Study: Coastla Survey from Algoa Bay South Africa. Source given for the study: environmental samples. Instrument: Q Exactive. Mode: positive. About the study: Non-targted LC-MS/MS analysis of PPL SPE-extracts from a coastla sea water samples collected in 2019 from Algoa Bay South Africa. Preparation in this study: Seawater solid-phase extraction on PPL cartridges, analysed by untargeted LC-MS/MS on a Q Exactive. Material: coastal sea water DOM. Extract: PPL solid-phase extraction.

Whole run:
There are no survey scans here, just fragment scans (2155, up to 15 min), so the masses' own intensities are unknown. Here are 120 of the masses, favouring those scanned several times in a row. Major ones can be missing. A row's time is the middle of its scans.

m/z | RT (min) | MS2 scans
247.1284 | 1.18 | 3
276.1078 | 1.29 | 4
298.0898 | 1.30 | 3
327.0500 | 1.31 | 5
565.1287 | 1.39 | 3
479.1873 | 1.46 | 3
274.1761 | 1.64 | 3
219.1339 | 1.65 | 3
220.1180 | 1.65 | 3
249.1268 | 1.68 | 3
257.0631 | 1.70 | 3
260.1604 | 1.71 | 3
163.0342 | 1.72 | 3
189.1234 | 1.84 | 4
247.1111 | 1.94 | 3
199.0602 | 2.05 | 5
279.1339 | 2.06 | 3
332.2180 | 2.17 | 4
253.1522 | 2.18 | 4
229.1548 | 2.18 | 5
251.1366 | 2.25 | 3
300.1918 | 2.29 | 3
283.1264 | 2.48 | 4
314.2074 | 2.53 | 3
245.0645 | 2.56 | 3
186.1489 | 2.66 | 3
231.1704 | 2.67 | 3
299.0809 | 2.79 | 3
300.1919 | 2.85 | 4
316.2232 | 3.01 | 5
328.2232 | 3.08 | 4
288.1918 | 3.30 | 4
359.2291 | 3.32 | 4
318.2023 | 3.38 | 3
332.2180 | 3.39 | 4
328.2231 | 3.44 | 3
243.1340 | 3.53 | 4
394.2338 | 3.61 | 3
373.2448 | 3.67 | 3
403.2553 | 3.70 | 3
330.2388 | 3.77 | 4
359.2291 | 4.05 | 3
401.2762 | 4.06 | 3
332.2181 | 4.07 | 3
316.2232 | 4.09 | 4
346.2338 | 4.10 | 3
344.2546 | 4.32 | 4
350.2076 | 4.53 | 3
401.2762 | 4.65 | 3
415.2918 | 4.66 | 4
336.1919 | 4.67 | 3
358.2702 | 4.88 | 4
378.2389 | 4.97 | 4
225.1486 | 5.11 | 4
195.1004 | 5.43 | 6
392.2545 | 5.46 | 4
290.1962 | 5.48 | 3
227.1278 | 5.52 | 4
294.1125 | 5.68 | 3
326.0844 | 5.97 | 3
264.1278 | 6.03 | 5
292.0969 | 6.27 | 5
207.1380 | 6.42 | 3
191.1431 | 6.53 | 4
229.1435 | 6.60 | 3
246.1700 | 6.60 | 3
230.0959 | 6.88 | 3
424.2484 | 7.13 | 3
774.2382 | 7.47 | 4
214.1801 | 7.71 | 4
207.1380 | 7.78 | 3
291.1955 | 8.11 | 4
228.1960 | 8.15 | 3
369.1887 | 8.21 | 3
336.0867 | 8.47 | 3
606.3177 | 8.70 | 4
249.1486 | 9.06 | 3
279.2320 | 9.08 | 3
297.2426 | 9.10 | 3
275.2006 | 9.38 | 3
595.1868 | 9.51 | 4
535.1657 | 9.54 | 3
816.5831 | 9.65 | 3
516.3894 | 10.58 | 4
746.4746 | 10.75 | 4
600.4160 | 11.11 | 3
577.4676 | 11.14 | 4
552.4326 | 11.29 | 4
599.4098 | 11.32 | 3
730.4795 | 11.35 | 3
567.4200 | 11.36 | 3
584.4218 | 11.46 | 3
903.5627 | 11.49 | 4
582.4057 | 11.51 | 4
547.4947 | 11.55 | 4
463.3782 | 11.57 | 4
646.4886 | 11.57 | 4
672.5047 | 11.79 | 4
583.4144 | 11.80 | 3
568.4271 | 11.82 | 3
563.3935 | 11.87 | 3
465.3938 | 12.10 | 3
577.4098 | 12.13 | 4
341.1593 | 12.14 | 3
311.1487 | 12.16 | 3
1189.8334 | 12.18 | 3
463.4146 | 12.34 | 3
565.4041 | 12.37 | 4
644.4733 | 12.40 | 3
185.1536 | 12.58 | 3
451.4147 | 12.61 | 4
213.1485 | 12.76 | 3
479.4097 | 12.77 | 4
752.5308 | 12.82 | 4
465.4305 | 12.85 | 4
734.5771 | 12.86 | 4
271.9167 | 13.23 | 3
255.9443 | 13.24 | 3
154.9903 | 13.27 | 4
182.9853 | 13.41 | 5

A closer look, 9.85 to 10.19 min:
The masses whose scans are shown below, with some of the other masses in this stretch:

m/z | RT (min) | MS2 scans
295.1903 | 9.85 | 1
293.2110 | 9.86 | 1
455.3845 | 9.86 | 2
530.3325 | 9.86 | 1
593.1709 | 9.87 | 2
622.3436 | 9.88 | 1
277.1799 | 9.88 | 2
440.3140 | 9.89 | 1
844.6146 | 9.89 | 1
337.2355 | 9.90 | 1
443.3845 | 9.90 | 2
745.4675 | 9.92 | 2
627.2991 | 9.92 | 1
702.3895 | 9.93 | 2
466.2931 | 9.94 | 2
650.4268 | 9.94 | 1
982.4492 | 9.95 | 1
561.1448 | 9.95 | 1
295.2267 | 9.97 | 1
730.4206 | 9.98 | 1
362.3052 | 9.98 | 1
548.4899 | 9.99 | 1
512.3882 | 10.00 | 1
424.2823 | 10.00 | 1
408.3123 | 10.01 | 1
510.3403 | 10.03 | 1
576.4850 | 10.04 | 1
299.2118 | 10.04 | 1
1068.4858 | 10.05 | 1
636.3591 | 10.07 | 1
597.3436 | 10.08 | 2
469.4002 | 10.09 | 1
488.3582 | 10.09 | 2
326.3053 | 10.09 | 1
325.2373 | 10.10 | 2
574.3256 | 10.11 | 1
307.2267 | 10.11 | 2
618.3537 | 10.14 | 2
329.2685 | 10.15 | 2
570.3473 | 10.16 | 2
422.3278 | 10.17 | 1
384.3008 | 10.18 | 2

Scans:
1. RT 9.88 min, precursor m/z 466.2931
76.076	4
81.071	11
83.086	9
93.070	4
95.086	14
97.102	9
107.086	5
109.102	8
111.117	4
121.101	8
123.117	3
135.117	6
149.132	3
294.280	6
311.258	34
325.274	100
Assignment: [M+H]+ of LPE 17:1, C22H44NO7P (rule-based lipid annotation).
Peak assignments:
  81.071 C6H9+
  83.086 C6H11+
  93.070 C7H9+
  95.086 C7H11+
  97.102 C7H13+
  107.086 C8H11+
  109.102 C8H13+
  121.101 C9H13+
  135.117 C10H15+
  294.280 C19H36NO+
  311.258 C19H35O3+
  325.274 C20H37O3+

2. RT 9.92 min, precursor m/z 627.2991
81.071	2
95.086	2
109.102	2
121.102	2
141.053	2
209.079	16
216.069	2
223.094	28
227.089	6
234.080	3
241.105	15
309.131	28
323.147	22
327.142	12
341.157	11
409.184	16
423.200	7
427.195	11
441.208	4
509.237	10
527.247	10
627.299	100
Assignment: Likely formula C29H48O13 ([M+Na]+, ion C29H48NaO13+).
Peak assignments:
  81.071 C6H9+
  95.086 C7H11+
  109.102 C8H13+
  121.102 C9H13+
  141.053 C5H10NaO3+
  209.079 C9H14NaO4+
  223.094 C10H16NaO4+
  227.089 C9H16NaO5+
  241.105 C10H18NaO5+
  309.131 C14H22NaO6+
  323.147 C15H24NaO6+
  327.142 C14H24NaO7+
  409.184 C19H30NaO8+
  423.200 C20H32NaO8+
  427.195 C19H32NaO9+
  509.237 C24H38NaO10+
  527.247 C24H40NaO11+
  627.299 precursor

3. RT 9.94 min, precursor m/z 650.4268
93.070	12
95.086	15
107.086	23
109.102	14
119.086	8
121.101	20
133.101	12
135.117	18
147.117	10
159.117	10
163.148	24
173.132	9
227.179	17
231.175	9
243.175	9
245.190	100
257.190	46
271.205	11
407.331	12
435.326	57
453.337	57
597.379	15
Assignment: Likely formula C36H56O9 ([M+NH4]+, ion C36H60NO9+).
Peak assignments:
  93.070 C7H9+
  95.086 C7H11+
  107.086 C8H11+
  109.102 C8H13+
  119.086 C9H11+
  121.101 C9H13+
  133.101 C10H13+
  135.117 C10H15+
  147.117 C11H15+
  159.117 C12H15+
  163.148 C12H19+
  173.132 C13H17+
  227.179 C17H23+
  231.175 C16H23O+
  243.175 C17H23O+
  245.190 C17H25O+
  257.190 C18H25O+
  271.205 C19H27O+
  407.331 C29H43O+
  453.337 C30H45O3+
  597.379 C36H53O7+ loss of 2 H2O + NH3

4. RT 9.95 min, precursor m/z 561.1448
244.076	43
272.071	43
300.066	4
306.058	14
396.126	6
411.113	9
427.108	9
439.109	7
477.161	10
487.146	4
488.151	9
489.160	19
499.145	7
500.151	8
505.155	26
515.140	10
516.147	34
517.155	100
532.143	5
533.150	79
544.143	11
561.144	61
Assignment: Ranked ion formulas (unconfirmed): C17H30N4O15P+, score 0.10; C28H25N4O7S+, score 0.09. Losses from the precursor: CO to 533.150, CO2 to 517.155, CH2O2 to 515.140.

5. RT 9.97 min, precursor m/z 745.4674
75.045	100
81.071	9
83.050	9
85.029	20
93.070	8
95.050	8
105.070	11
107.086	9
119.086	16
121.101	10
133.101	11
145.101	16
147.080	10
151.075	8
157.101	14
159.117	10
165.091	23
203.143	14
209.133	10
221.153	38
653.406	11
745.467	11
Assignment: Best ion formula, uncertain: C46H65O8+.
Peak assignments:
  75.045 C3H7O2+
  81.071 C6H9+
  83.050 C5H7O+
  85.029 C4H5O2+
  93.070 C7H9+
  95.050 C6H7O+
  105.070 C8H9+
  107.086 C8H11+
  119.086 C9H11+
  121.101 C9H13+
  133.101 C10H13+
  145.101 C11H13+
  147.080 C10H11O+
  151.075 C9H11O2+
  157.101 C12H13+
  159.117 C12H15+
  165.091 C10H13O2+
  203.143 C14H19O+
  209.133 C16H17+
  221.153 C14H21O2+
  653.406 C39H57O8+ loss of C7H8
  745.467 precursor

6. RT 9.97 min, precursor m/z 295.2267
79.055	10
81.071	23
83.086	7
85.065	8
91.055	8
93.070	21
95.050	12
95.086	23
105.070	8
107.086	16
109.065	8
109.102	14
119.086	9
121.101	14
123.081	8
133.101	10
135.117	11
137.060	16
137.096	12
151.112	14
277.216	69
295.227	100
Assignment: Ion formula C18H31O3+; adduct and structure open.
Peak assignments:
  79.055 C6H7+
  81.071 C6H9+
  83.086 C6H11+
  85.065 C5H9O+
  91.055 C7H7+
  93.070 C7H9+
  95.050 C6H7O+
  95.086 C7H11+
  105.070 C8H9+
  107.086 C8H11+
  109.065 C7H9O+
  109.102 C8H13+
  119.086 C9H11+
  121.101 C9H13+
  123.081 C8H11O+
  133.101 C10H13+
  135.117 C10H15+
  137.060 C8H9O2+
  137.096 C9H13O+
  151.112 C10H15O+
  277.216 C18H29O2+ loss of H2O
  295.227 precursor

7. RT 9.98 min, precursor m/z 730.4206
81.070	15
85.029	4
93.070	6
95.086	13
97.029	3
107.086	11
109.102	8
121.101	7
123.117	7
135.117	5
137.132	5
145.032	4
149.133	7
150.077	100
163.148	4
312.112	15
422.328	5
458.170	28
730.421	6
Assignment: Low-mass fragments fit 150.077 C6H8N5+, 149.133 C11H17+, 123.117 C9H15+, 121.101 C9H13+, 109.102 C8H13+, 107.086 C8H11+, 95.086 C7H11+, 93.070 C7H9+, 81.070 C6H9+.

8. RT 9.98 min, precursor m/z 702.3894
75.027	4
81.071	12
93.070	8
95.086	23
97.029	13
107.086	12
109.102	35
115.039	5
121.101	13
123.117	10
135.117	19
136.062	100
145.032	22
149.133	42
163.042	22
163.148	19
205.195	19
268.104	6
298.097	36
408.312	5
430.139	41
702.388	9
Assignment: Low-mass fragments fit 163.148 C12H19+, 149.133 C11H17+, 136.062 C5H6N5+, 135.117 C10H15+, 123.117 C9H15+, 121.101 C9H13+, 109.102 C8H13+, 107.086 C8H11+, 97.029 C5H5O2+, 95.086 C7H11+, 93.070 C7H9+, 81.071 C6H9+. Commonly read as 136.062 (protonated adenine), though other structures fit.

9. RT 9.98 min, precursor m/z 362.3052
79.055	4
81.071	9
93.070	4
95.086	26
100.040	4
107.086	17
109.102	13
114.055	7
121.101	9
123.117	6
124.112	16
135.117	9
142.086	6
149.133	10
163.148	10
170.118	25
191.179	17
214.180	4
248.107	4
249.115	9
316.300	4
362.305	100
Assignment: Ion formula C23H40NO2+; adduct and structure open.
Peak assignments:
  79.055 C6H7+
  81.071 C6H9+
  93.070 C7H9+
  95.086 C7H11+
  100.040 C4H6NO2+
  107.086 C8H11+
  109.102 C8H13+
  114.055 C5H8NO2+
  121.101 C9H13+
  123.117 C9H15+
  124.112 C8H14N+
  135.117 C10H15+
  142.086 C7H12NO2+
  149.133 C11H17+
  163.148 C12H19+
  170.118 C9H16NO2+
  191.179 C14H23+
  214.180 C12H24NO2+
  362.305 precursor

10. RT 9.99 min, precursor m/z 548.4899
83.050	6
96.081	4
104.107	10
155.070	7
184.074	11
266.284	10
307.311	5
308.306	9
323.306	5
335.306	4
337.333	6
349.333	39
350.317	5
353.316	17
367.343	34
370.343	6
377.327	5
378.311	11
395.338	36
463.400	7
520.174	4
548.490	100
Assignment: Low-mass fragments fit 155.070 C8H11O3+, 104.107 C5H14NO+, 96.081 C6H10N+, 83.050 C5H7O+. Commonly read as 104.107 (choline), though other structures fit.

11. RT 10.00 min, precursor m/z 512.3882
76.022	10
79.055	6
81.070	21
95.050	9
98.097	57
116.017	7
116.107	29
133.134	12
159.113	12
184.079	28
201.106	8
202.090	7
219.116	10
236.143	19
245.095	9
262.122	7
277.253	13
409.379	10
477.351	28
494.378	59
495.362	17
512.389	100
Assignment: Ranked ion formulas (unconfirmed): C28H54N3O3S+, score 0.81. Top candidate: [M+H]+ of C28H53N3O3S. Assuming C28H54N3O3S+: fragment formulas: 495.362 C28H51N2O3S+, 494.378 C28H52N3O2S+, 477.351 C28H49N2O2S+, 409.379 C25H49N2O2+, 277.253 C19H33O+, 262.122 C10H20N3O3S+, 236.143 C9H22N3O2S+, 219.116 C9H19N2O2S+, 202.090 C9H16NO2S+, 201.106 C9H17N2OS+, 184.079 C9H14NOS+, 159.113 C7H15N2O2+, 133.134 C6H17N2O+, 116.107 C6H14NO+, 116.017 C4H6NOS+, 98.097 C6H12N+, 95.050 C6H7O+, 81.070 C6H9+, 79.055 C6H7+, 76.022 C2H6NS+. Losses from the precursor: NH3 to 495.362, H2O to 494.378, H2O + NH3 to 477.351.

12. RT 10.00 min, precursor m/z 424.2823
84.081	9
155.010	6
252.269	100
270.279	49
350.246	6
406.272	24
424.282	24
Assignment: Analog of LPE O-16:1; mass difference -14.0157, -CH2. Formula C20H42NO6P, [M+H]+. Likely change: one CH2 fewer (demethylated form or lower homolog).
Peak assignments:
  84.081 C5H10N+
  155.010 C3H8O5P+
  252.269 C17H34N+
  270.279 C17H36NO+
  350.246 C17H37NO4P+ loss of C3H6O2
  406.272 C20H41NO5P+ loss of H2O
  424.282 precursor

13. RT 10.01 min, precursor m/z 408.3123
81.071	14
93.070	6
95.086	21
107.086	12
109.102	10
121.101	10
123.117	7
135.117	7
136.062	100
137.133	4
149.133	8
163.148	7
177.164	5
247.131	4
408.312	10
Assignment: Likely formula C25H37N5 ([M+H]+, ion C25H38N5+).
Ranked candidates for C25H37N5 [M+H]+:
  C=C1CCC2C(C)(C)CCCC2(C)C1CCC(C)=CCn1cnc2ncnc(N)c21 (in silico), p=0.07
  CC(C)=CCCC(C)=CCCC(C)=CCCC(C)=CCn1cnc2ncnc(N)c21, p=0.05
  CC(=CCn1cnc2ncnc(N)c21)CCC1(C)C(C)CCC2(C)C(C)=CCCC21 (in silico), p=0.04
  CC(=CCn1cnc2ncnc(N)c21)CCC1(C)C2=CCCC(C)(C)C2CCC1C (in silico), p=0.03
  other, p=0.81
Peak assignments:
  81.071 C6H9+
  93.070 C7H9+
  95.086 C7H11+
  107.086 C8H11+
  109.102 C8H13+
  121.101 C9H13+
  123.117 C9H15+
  135.117 C10H15+
  136.062 C5H6N5+
  149.133 C11H17+
  163.148 C12H19+
  177.164 C13H21+
  408.312 precursor

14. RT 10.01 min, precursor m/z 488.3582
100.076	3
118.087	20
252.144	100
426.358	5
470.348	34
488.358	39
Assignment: Best ion formula, uncertain: C26H50NO7+.
Peak assignments:
  118.087 C5H12NO2+
  252.144 C10H22NO6+
  426.358 C25H48NO4+ loss of CH2O3
  470.348 C26H48NO6+ loss of H2O
  488.358 precursor

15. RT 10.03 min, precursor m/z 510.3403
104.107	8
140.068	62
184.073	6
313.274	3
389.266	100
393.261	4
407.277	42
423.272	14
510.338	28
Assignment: Best ion formula, uncertain: C26H49NNaO7+.
Peak assignments:
  104.107 C5H14NO+
  140.068 C5H11NNaO2+
  389.266 C22H38NaO4+
  407.277 C22H40NaO5+
  423.272 C22H40NaO6+ loss of C4H9NO
  510.338 precursor

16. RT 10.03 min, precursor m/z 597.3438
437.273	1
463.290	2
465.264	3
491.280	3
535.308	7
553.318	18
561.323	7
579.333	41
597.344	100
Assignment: Ion C29H42FN10O3+; neutral C29H41FN10O3, RDBE 14; structure open.
Peak assignments:
  465.264 C23H30FN10+
  491.280 C25H32FN10+
  553.318 C27H38FN10O2+ loss of C2H4O
  561.323 C29H38FN10O+ loss of 2 H2O
  579.333 C29H40FN10O2+ loss of H2O
  597.344 precursor

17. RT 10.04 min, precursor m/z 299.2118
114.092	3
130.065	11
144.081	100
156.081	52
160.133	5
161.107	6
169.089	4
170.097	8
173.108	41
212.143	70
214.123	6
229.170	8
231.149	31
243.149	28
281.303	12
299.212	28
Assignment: Likely formula C19H26N2O ([M+H]+, ion C19H27N2O+). Class: Indoles and derivatives.
Peak assignments:
  130.065 C9H8N+
  144.081 C10H10N+
  156.081 C11H10N+
  161.107 C10H13N2+
  170.097 C12H12N+
  173.108 C11H13N2+
  212.143 C15H18N+ loss of C4H9NO
  214.123 C14H16NO+ loss of C5H11N
  229.170 C15H21N2+ loss of C4H6O
  231.149 C14H19N2O+ loss of C5H8
  243.149 C15H19N2O+ loss of C4H8
  299.212 precursor

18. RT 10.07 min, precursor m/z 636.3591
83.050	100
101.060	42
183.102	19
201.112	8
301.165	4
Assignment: Likely formula C30H50O13 ([M+NH4]+, ion C30H54NO13+).
Peak assignments:
  83.050 C5H7O+
  101.060 C5H9O2+
  183.102 C10H15O3+
  201.112 C10H17O4+
  301.165 C15H25O6+

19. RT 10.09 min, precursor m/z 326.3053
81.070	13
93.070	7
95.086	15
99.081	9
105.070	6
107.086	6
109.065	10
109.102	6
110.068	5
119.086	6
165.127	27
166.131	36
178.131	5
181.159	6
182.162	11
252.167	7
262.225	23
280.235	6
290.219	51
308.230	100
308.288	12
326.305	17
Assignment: Best ion formula, uncertain: C20H40NO2+. Some main peaks are unassigned, so the spectrum may be mixed.

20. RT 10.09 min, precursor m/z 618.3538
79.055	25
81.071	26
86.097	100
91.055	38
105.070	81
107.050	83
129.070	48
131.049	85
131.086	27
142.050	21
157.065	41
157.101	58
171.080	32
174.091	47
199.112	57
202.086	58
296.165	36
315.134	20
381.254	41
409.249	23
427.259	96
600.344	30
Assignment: Best ion formula, uncertain: C36H48N3O6+.
Peak assignments:
  79.055 C6H7+
  81.071 C6H9+
  86.097 C5H12N+
  91.055 C7H7+
  105.070 C8H9+
  107.050 C7H7O+
  129.070 C10H9+
  131.049 C9H7O+
  131.086 C10H11+
  142.050 C6H8NO3+
  157.065 C11H9O+
  157.101 C12H13+
  171.080 C12H11O+
  174.091 C11H12NO+
  199.112 C14H15O+
  202.086 C12H12NO2+
  296.165 C19H22NO2+
  315.134 C17H19N2O4+
  381.254 C24H33N2O2+
  409.249 C25H33N2O3+
  427.259 C25H35N2O4+
  600.344 C36H46N3O5+ loss of H2O

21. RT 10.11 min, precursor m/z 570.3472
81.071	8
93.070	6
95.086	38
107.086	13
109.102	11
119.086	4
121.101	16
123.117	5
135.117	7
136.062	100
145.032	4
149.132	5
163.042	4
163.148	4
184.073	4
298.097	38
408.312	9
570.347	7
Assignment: Low-mass fragments fit 149.132 C11H17+, 136.062 C5H6N5+, 135.117 C10H15+, 121.101 C9H13+, 109.102 C8H13+, 107.086 C8H11+, 95.086 C7H11+, 93.070 C7H9+, 81.071 C6H9+. Commonly read as 136.062 (protonated adenine), though other structures fit.

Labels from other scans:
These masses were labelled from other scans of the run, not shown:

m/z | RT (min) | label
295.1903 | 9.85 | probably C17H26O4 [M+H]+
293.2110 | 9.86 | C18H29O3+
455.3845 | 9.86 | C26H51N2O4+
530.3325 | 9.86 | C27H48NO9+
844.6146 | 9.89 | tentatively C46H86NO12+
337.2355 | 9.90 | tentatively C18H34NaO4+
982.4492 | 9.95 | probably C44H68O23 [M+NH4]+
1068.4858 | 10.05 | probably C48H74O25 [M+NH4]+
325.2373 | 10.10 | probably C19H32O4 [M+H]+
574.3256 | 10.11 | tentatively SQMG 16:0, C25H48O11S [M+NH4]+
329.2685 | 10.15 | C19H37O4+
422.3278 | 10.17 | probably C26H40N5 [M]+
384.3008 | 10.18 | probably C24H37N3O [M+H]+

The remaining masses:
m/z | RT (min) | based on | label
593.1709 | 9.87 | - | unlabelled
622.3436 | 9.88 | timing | probably [M+NH4]+ of the molecule that gives 627.2991 (C29H48O13)
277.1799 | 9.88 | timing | probably [M+H-H2O]+ of the molecule that gives 295.1903 (C17H26O4)
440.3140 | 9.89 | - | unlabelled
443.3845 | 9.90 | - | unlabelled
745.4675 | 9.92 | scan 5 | tentatively C46H65O8+
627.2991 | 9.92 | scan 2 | probably C29H48O13 [M+Na]+
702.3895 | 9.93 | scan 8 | unlabelled
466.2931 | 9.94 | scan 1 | LPE 17:1, C22H44NO7P [M+H]+
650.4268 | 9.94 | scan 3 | probably C36H56O9 [M+NH4]+
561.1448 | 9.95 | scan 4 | unlabelled
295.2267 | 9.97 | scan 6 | C18H31O3+
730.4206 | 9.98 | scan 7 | unlabelled
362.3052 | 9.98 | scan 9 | C23H40NO2+
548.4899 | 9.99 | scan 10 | unlabelled
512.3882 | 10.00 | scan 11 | unlabelled
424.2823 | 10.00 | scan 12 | probably C20H42NO6P [M+H]+
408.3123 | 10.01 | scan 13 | probably C25H37N5 [M+H]+
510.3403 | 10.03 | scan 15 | tentatively C26H49NNaO7+
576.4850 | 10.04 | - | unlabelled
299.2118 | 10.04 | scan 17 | probably C19H26N2O [M+H]+
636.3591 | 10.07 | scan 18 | probably C30H50O13 [M+NH4]+
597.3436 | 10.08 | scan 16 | C29H42FN10O3+
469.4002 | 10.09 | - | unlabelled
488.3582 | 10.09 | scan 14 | tentatively C26H50NO7+
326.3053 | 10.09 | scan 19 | tentatively C20H40NO2+ (the spectrum may be mixed)
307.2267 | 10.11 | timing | probably [M+H-H2O]+ of the molecule that gives 325.2373 (C19H32O4)
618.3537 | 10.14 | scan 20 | tentatively C36H48N3O6+
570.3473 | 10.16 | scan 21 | unlabelled

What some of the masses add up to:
- At 9.85 min, 2 masses probably come from one molecule, C17H26O4: 295.1903 [M+H]+ and 277.1799 [M+H-H2O]+.
- At 9.92 min, 2 masses probably come from one molecule, C29H48O13: 627.2991 [M+Na]+ and 622.3436 [M+NH4]+.
- At 10.10 min, 2 masses probably come from one molecule, C19H32O4: 325.2373 [M+H]+ and 307.2267 [M+H-H2O]+.